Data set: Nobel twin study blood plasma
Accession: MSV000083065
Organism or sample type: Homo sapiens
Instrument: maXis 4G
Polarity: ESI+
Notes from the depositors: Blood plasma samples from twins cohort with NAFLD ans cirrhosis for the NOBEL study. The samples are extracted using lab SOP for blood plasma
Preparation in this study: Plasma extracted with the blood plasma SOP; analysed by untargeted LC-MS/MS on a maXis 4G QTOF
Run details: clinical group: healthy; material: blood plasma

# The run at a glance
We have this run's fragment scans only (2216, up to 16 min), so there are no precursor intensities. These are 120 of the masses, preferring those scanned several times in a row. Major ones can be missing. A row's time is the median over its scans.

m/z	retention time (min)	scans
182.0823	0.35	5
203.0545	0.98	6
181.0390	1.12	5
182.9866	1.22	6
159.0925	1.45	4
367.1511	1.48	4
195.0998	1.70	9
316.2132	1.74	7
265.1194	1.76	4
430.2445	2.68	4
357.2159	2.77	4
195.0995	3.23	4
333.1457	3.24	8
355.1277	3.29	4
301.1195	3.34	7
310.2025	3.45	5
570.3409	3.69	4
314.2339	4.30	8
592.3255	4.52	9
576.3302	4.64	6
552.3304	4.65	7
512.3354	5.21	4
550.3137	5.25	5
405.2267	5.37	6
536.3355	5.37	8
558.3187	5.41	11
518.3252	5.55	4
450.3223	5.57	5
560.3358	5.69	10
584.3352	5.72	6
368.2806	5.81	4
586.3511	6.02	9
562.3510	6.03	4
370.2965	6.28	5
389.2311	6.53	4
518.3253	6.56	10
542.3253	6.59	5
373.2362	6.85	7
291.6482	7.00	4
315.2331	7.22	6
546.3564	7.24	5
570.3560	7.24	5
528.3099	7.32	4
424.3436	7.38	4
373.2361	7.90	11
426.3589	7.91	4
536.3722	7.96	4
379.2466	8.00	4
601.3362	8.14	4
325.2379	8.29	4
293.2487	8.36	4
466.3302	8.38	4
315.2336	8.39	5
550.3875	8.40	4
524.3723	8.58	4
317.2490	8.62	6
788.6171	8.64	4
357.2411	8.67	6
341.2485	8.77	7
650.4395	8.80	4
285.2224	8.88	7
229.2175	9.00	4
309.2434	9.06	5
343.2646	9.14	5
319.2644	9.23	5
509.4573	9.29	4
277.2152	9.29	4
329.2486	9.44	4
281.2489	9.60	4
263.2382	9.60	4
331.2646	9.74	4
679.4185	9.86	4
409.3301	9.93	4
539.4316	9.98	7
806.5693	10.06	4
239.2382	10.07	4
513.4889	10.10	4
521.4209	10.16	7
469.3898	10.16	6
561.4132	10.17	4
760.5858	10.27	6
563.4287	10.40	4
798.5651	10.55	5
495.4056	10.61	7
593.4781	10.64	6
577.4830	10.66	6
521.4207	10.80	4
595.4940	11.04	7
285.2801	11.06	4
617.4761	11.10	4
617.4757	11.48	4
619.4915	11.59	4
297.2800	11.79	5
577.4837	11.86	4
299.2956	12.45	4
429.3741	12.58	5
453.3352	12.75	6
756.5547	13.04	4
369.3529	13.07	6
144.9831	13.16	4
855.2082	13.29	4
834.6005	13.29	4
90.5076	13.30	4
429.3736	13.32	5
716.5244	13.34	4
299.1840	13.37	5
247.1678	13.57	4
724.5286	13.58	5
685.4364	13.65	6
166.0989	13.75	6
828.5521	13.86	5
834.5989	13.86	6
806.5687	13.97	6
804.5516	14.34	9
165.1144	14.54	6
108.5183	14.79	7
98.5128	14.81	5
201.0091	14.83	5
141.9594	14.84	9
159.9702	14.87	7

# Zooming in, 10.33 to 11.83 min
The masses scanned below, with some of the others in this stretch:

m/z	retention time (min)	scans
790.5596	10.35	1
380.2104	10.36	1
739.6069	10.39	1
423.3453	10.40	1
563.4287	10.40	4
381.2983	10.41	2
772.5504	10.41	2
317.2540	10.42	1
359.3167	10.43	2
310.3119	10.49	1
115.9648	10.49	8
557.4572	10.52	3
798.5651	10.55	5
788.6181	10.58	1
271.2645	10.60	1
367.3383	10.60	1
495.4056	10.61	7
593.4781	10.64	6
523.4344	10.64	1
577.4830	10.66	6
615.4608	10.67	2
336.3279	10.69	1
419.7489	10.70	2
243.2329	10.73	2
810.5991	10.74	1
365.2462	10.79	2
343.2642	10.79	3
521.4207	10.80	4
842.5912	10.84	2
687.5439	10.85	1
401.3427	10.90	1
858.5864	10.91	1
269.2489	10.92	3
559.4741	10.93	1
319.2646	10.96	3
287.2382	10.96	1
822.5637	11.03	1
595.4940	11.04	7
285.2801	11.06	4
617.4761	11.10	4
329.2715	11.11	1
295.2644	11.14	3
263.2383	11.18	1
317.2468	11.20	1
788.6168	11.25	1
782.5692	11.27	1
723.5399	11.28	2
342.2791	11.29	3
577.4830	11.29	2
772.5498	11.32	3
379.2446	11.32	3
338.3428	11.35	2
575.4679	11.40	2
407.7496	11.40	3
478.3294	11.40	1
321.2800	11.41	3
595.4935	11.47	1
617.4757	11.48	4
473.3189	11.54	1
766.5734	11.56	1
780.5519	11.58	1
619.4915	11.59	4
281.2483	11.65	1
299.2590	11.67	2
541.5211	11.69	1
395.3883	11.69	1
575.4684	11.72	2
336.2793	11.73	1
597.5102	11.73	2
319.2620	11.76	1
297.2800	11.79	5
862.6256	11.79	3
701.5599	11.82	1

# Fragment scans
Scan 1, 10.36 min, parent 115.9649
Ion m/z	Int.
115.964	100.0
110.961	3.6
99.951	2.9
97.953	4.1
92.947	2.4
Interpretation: Reads as inorganic or metal-containing ion. This scan alone may not settle the call.

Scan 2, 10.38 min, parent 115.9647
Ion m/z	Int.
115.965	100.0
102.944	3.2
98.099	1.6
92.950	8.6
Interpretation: Reads as inorganic or metal-containing ion. This scan alone may not settle the call.

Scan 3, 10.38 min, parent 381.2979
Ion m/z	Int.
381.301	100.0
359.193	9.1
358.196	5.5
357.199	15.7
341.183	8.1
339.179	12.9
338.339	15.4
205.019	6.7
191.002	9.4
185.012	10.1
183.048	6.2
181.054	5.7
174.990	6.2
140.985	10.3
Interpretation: Formula: undetermined. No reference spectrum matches.

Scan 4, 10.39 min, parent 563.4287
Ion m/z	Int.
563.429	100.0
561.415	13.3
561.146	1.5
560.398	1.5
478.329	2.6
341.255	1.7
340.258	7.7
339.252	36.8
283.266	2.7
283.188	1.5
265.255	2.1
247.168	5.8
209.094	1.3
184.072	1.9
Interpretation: Likely formula C32H60O6 ([M+Na]+, ion C32H60NaO6+).
Annotated peaks: 563.429 = precursor; 283.266 = C18H35O2+; 265.255 = C18H33O+; 247.168 = C14H24NaO2+

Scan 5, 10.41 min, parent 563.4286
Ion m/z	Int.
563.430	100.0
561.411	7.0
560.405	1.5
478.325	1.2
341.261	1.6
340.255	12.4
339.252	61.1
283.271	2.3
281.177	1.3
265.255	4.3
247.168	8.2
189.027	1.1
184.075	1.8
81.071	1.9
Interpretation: Tentative composition C32H60NaO6+.
Annotated peaks: 563.430 = precursor; 265.255 = C18H33O+; 247.168 = C14H24NaO2+

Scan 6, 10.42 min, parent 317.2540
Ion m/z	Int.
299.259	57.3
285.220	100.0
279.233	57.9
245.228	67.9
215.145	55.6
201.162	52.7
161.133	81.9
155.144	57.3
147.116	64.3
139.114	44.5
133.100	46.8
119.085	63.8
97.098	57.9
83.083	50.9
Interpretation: Formula: undetermined. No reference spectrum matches.

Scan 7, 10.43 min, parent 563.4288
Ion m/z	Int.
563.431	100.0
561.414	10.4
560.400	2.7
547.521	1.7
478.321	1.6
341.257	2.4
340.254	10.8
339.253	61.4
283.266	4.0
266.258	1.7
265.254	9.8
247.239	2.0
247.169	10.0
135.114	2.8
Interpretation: Likely formula C32H60O6 ([M+Na]+, ion C32H60NaO6+).
Annotated peaks: 563.431 = precursor; 283.266 = C18H35O2+; 265.254 = C18H33O+

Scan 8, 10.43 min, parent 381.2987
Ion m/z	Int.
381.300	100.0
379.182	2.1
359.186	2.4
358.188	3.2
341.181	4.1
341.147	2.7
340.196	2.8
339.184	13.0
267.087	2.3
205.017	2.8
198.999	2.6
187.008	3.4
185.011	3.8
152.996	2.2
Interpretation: The ion is C21H42NaO4+. Another ion of the same compound would help confirm this.

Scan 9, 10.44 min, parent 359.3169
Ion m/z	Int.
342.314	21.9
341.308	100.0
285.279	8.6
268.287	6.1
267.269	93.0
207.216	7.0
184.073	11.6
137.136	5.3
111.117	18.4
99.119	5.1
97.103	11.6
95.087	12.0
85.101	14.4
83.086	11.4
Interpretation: A weak lead: MG 18:0, C21H42O4, [M+H]+.
Annotated peaks: 341.308 = C21H41O3+ (H2O lost); 285.279 = C18H37O2+ (C3H6O2 lost); 267.269 = C18H35O+ (C3H8O3 lost); 111.117 = C8H15+; 85.101 = C6H13+; 83.086 = C6H11+

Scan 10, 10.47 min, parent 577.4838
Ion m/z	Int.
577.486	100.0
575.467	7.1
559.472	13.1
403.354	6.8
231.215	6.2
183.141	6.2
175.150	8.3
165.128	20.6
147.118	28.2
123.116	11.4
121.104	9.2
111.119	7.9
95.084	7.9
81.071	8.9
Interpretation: Tentative composition C36H65O5+.
Possible structures for C36H64O5 [M+H]+ (probability): CCCCCCCCOC1=C(C)C(C)C(O)C=C1CCC(C)CCCC(C)=CCCC(C)(O)CCCC(C)C(=O)O: 14%; other: 86%
Annotated peaks: 577.486 = precursor; 559.472 = C36H63O4+ (H2O lost); 175.150 = C13H19+; 165.128 = C11H17O+; 147.118 = C11H15+; 123.116 = C9H15+; 111.119 = C8H15+; 81.071 = C6H9+

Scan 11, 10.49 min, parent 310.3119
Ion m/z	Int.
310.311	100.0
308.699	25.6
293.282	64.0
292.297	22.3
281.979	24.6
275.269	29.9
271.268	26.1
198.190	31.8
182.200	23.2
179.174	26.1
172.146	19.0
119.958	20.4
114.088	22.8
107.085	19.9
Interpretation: Tentative composition C20H40NO+. Much of the strong signal is not assigned to this ion.

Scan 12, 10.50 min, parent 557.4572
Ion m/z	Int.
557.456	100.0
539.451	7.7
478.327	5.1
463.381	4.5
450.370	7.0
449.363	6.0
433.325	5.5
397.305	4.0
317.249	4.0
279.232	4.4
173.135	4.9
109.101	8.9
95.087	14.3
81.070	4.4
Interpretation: Tentative composition C36H61O4+.
Annotated peaks: 557.456 = precursor; 539.451 = C36H59O3+ (H2O lost); 463.381 = C29H51O4+ (C7H10 lost); 449.363 = C28H49O4+ (C8H12 lost); 317.249 = C21H33O2+; 279.232 = C18H31O2+; 109.101 = C8H13+; 95.087 = C7H11+; 81.070 = C6H9+

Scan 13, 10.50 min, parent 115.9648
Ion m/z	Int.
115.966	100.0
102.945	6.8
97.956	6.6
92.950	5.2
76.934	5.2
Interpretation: Reads as inorganic or metal-containing ion. This scan alone may not settle the call.

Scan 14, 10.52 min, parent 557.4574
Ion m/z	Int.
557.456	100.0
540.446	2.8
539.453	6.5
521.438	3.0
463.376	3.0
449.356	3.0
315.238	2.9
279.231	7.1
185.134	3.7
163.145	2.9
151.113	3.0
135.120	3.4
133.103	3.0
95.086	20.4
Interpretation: Tentative composition C36H61O4+.
Annotated peaks: 557.456 = precursor; 521.438 = C36H57O2+ (2 H2O lost); 463.376 = C29H51O4+ (C7H10 lost); 279.231 = C18H31O2+; 185.134 = C14H17+; 151.113 = C10H15O+; 133.103 = C10H13+; 95.086 = C7H11+

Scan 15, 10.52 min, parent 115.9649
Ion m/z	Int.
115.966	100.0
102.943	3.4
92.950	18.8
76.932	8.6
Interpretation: Reads as inorganic or metal-containing ion. This scan alone may not settle the call.

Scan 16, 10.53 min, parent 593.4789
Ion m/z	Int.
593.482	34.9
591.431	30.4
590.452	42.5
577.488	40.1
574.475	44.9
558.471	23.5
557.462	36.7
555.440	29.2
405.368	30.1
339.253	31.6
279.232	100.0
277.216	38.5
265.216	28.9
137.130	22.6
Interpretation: Tentative composition C36H65O6+.

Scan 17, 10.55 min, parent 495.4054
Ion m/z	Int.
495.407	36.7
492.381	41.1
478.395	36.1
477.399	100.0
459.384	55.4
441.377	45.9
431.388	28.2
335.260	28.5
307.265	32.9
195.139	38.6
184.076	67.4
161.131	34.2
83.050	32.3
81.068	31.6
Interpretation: Losses from the precursor: 2 H2O to 459.384, CH2O2 + H2O to 431.388. Formula: undetermined. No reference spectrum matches.

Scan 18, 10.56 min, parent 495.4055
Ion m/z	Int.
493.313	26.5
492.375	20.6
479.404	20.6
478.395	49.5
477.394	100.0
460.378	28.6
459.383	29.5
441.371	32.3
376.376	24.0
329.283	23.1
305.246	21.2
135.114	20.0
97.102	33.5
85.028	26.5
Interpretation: Tentative composition C30H55O5+. Much of the strong signal is not assigned to this ion.

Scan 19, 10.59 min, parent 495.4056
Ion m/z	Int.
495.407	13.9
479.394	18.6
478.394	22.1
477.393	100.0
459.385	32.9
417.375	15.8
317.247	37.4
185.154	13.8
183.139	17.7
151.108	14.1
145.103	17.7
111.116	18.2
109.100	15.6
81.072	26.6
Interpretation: Tentative composition C30H55O5+.

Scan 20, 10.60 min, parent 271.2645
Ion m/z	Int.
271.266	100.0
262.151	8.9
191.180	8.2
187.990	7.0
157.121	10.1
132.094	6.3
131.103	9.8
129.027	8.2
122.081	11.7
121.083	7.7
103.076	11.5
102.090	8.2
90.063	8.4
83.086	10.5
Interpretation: Tentative composition C17H35O2+. This scan alone may not settle the call.

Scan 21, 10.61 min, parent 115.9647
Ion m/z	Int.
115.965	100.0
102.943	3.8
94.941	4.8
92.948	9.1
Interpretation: Reads as inorganic or metal-containing ion. This scan alone may not settle the call.

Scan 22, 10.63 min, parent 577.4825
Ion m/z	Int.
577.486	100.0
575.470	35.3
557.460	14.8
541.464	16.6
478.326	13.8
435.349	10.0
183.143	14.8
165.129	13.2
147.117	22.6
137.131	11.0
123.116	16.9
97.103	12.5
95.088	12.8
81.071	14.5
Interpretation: Tentative composition C36H65O5+.

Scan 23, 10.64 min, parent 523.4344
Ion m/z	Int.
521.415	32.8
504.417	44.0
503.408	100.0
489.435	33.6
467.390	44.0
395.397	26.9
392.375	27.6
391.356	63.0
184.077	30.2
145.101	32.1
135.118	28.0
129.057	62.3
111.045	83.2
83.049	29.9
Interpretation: Low-mass fragments fit 135.118 C10H15+, 111.045 C6H7O2+. Formula: undetermined. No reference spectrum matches.

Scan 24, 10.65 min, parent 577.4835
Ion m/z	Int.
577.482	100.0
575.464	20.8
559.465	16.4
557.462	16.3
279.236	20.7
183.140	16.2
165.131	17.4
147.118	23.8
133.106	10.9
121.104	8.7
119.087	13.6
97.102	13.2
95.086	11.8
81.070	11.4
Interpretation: Tentative composition C36H65O5+. This scan alone may not settle the call.

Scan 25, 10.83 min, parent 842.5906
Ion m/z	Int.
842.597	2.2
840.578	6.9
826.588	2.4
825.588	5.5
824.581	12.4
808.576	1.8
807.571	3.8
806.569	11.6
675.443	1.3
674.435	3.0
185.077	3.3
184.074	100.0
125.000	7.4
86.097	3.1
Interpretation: Likely the lipid PC 38:4;O2 (C46H84NO10P, [M+H]+).
Annotated peaks: 842.597 = precursor; 824.581 = C46H83NO9P+ (H2O lost); 806.569 = C46H81NO8P+ (2 H2O lost); 184.074 = C5H15NO4P+; 125.000 = C2H6O4P+

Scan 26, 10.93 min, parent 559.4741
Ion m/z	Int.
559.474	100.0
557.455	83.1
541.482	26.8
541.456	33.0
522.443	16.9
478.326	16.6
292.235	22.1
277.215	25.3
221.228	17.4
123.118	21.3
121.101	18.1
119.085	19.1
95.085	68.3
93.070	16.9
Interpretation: Tentative composition C36H63O4+. This scan alone may not settle the call.

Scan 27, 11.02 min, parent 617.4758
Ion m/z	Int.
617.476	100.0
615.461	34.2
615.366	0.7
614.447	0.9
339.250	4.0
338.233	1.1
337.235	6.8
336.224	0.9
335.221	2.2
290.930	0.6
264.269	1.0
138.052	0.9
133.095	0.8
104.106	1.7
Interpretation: Tentative composition C36H66NaO6+. This scan alone may not settle the call.

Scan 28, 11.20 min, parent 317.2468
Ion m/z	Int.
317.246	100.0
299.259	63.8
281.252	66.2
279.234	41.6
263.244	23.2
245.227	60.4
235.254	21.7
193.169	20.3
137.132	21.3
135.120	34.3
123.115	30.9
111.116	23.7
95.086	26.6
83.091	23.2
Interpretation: Tentative composition C19H34NaO2+. This scan alone may not settle the call. Much of the strong signal is not assigned to this ion.

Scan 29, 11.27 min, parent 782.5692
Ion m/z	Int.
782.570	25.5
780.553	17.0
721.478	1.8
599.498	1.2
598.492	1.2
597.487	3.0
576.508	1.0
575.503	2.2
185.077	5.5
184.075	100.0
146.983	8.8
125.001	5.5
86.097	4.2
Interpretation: Tentative composition C44H81NO8P+. Class: Glycerophospholipids.
Annotated peaks: 782.570 = precursor; 184.075 = C5H15NO4P+; 125.001 = C2H6O4P+; 86.097 = C5H12N+

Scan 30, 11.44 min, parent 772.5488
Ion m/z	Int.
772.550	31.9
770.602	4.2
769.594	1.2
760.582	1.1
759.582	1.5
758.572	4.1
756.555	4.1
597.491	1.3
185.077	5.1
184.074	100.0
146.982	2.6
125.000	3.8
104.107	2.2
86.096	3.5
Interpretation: Likely the lipid PC 34:3;O (C42H78NO9P, [M+H]+).
Annotated peaks: 772.550 = precursor; 184.074 = C5H15NO4P+

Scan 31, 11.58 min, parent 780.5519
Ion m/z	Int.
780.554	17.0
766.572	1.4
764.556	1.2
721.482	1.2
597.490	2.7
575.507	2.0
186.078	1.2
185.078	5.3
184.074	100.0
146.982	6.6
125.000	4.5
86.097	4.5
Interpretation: Likely formula C44H78NO8P ([M+H]+, ion C44H79NO8P+). This scan alone may not settle the call.
Annotated peaks: 780.554 = precursor; 184.074 = C5H15NO4P+; 125.000 = C2H6O4P+; 86.097 = C5H12N+

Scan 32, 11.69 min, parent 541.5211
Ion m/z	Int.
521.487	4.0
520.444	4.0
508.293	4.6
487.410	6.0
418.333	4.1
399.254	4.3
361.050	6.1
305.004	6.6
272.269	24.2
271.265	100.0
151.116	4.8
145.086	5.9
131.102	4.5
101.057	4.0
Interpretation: Tentative composition C34H69O4+.
Annotated peaks: 271.265 = C17H35O2+; 145.086 = C7H13O3+

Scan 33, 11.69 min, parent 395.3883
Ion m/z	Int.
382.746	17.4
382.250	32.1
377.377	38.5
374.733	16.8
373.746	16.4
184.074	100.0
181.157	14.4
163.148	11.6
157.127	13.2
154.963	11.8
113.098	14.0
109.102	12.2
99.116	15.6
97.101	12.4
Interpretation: Losses from the precursor: H2O to 377.377. Low-mass fragments fit 113.098 C7H13O+, 109.102 C8H13+, 99.116 C7H15+, 97.101 C7H13+. Formula: undetermined. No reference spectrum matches.

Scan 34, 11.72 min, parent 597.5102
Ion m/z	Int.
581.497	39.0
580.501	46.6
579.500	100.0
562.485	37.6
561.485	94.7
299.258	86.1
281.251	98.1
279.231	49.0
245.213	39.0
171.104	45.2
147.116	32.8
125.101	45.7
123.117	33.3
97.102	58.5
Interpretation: Tentative composition C36H69O6+.

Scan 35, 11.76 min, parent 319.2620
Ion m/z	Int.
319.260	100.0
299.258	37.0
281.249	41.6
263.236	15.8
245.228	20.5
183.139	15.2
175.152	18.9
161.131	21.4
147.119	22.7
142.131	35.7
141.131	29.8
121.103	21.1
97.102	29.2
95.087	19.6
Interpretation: The ion is C19H36NaO2+. Another ion of the same compound would help confirm this.

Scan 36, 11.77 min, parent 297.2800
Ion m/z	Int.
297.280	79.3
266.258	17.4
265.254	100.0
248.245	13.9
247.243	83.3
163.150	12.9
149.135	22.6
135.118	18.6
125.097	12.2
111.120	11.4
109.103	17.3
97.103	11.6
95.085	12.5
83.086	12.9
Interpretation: Likely formula C19H36O2 ([M+H]+, ion C19H37O2+). Class: Fatty Acyls.
Annotated peaks: 297.280 = precursor; 265.254 = C18H33O+ (CH4O lost); 247.243 = C18H31+; 163.150 = C12H19+; 135.118 = C10H15+; 125.097 = C8H13O+ (C11H24O lost); 109.103 = C8H13+ (C11H24O2 lost); 95.085 = C7H11+; 83.086 = C6H11+

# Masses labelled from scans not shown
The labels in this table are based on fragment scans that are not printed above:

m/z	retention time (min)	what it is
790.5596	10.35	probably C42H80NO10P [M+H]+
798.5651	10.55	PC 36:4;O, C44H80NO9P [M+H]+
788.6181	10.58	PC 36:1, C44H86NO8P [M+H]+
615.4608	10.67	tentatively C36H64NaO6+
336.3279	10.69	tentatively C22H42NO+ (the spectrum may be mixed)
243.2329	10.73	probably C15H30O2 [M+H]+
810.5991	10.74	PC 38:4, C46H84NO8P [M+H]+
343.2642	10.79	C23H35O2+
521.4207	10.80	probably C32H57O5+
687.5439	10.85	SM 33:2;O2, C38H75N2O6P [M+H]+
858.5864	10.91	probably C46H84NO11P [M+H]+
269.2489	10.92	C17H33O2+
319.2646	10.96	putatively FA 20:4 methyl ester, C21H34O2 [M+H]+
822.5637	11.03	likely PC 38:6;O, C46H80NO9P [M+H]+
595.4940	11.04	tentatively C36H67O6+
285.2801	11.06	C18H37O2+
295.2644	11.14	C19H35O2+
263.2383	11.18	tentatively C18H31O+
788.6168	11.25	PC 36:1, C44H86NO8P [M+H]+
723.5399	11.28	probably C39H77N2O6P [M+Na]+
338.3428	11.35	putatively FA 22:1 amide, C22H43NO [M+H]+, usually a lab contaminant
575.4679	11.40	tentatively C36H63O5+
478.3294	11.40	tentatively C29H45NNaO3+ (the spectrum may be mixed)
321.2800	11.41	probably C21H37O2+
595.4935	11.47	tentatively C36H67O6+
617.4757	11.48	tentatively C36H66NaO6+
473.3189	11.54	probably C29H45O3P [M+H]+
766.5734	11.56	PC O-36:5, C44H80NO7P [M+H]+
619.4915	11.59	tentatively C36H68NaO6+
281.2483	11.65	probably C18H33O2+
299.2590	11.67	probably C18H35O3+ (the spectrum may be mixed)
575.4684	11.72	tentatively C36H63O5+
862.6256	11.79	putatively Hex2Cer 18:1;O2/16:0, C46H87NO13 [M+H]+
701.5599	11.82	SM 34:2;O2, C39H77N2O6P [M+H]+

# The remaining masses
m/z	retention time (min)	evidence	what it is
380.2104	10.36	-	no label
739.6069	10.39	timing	probably [2M+Na]+ of the molecule that gives 359.3167 (tentatively MG 18:0)
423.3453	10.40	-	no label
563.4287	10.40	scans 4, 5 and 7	probably C32H60O6 [M+Na]+
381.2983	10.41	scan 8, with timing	probably [M+Na]+ of the molecule that gives 359.3167 (tentatively MG 18:0)
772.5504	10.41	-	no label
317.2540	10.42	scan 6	no label
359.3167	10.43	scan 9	tentatively MG 18:0, C21H42O4 [M+H]+
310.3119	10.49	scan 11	tentatively C20H40NO+ (the spectrum may be mixed)
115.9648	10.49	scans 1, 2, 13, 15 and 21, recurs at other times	probably an inorganic or metal-containing ion (perhaps background, or a peak's tail)
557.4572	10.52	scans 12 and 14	tentatively C36H61O4+
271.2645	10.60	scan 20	tentatively C17H35O2+
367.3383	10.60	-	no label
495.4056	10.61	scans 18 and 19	tentatively C30H55O5+ (the spectrum may be mixed)
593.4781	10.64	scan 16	tentatively C36H65O6+
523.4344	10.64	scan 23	no label
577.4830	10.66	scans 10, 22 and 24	tentatively C36H65O5+
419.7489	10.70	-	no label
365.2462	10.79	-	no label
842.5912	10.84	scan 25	likely PC 38:4;O2, C46H84NO10P [M+H]+
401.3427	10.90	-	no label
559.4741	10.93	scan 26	tentatively C36H63O4+
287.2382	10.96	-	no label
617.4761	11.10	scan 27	tentatively C36H66NaO6+
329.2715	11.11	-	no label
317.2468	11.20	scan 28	tentatively C19H34NaO2+ (the spectrum may be mixed)
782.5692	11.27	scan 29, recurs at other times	tentatively C44H81NO8P+ (perhaps background, or a peak's tail)
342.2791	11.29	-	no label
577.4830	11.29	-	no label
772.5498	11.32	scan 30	likely PC 34:3;O, C42H78NO9P [M+H]+
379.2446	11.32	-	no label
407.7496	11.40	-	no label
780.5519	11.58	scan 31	probably C44H78NO8P [M+H]+
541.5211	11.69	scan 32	tentatively C34H69O4+
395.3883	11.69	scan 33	no label
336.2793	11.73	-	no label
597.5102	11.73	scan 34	tentatively C36H69O6+
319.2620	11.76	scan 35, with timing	probably [M+Na]+ of the molecule that gives 297.2800 (C19H36O2)
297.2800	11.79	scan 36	probably C19H36O2 [M+H]+

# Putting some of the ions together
- At 10.43 min, 3 masses probably come from one molecule, tentatively MG 18:0 (C21H42O4): 359.3167 [M+H]+, 381.2983 [M+Na]+ and 739.6069 [2M+Na]+.
- At 11.79 min, 2 masses probably come from one molecule, C19H36O2: 297.2800 [M+H]+ and 319.2620 [M+Na]+.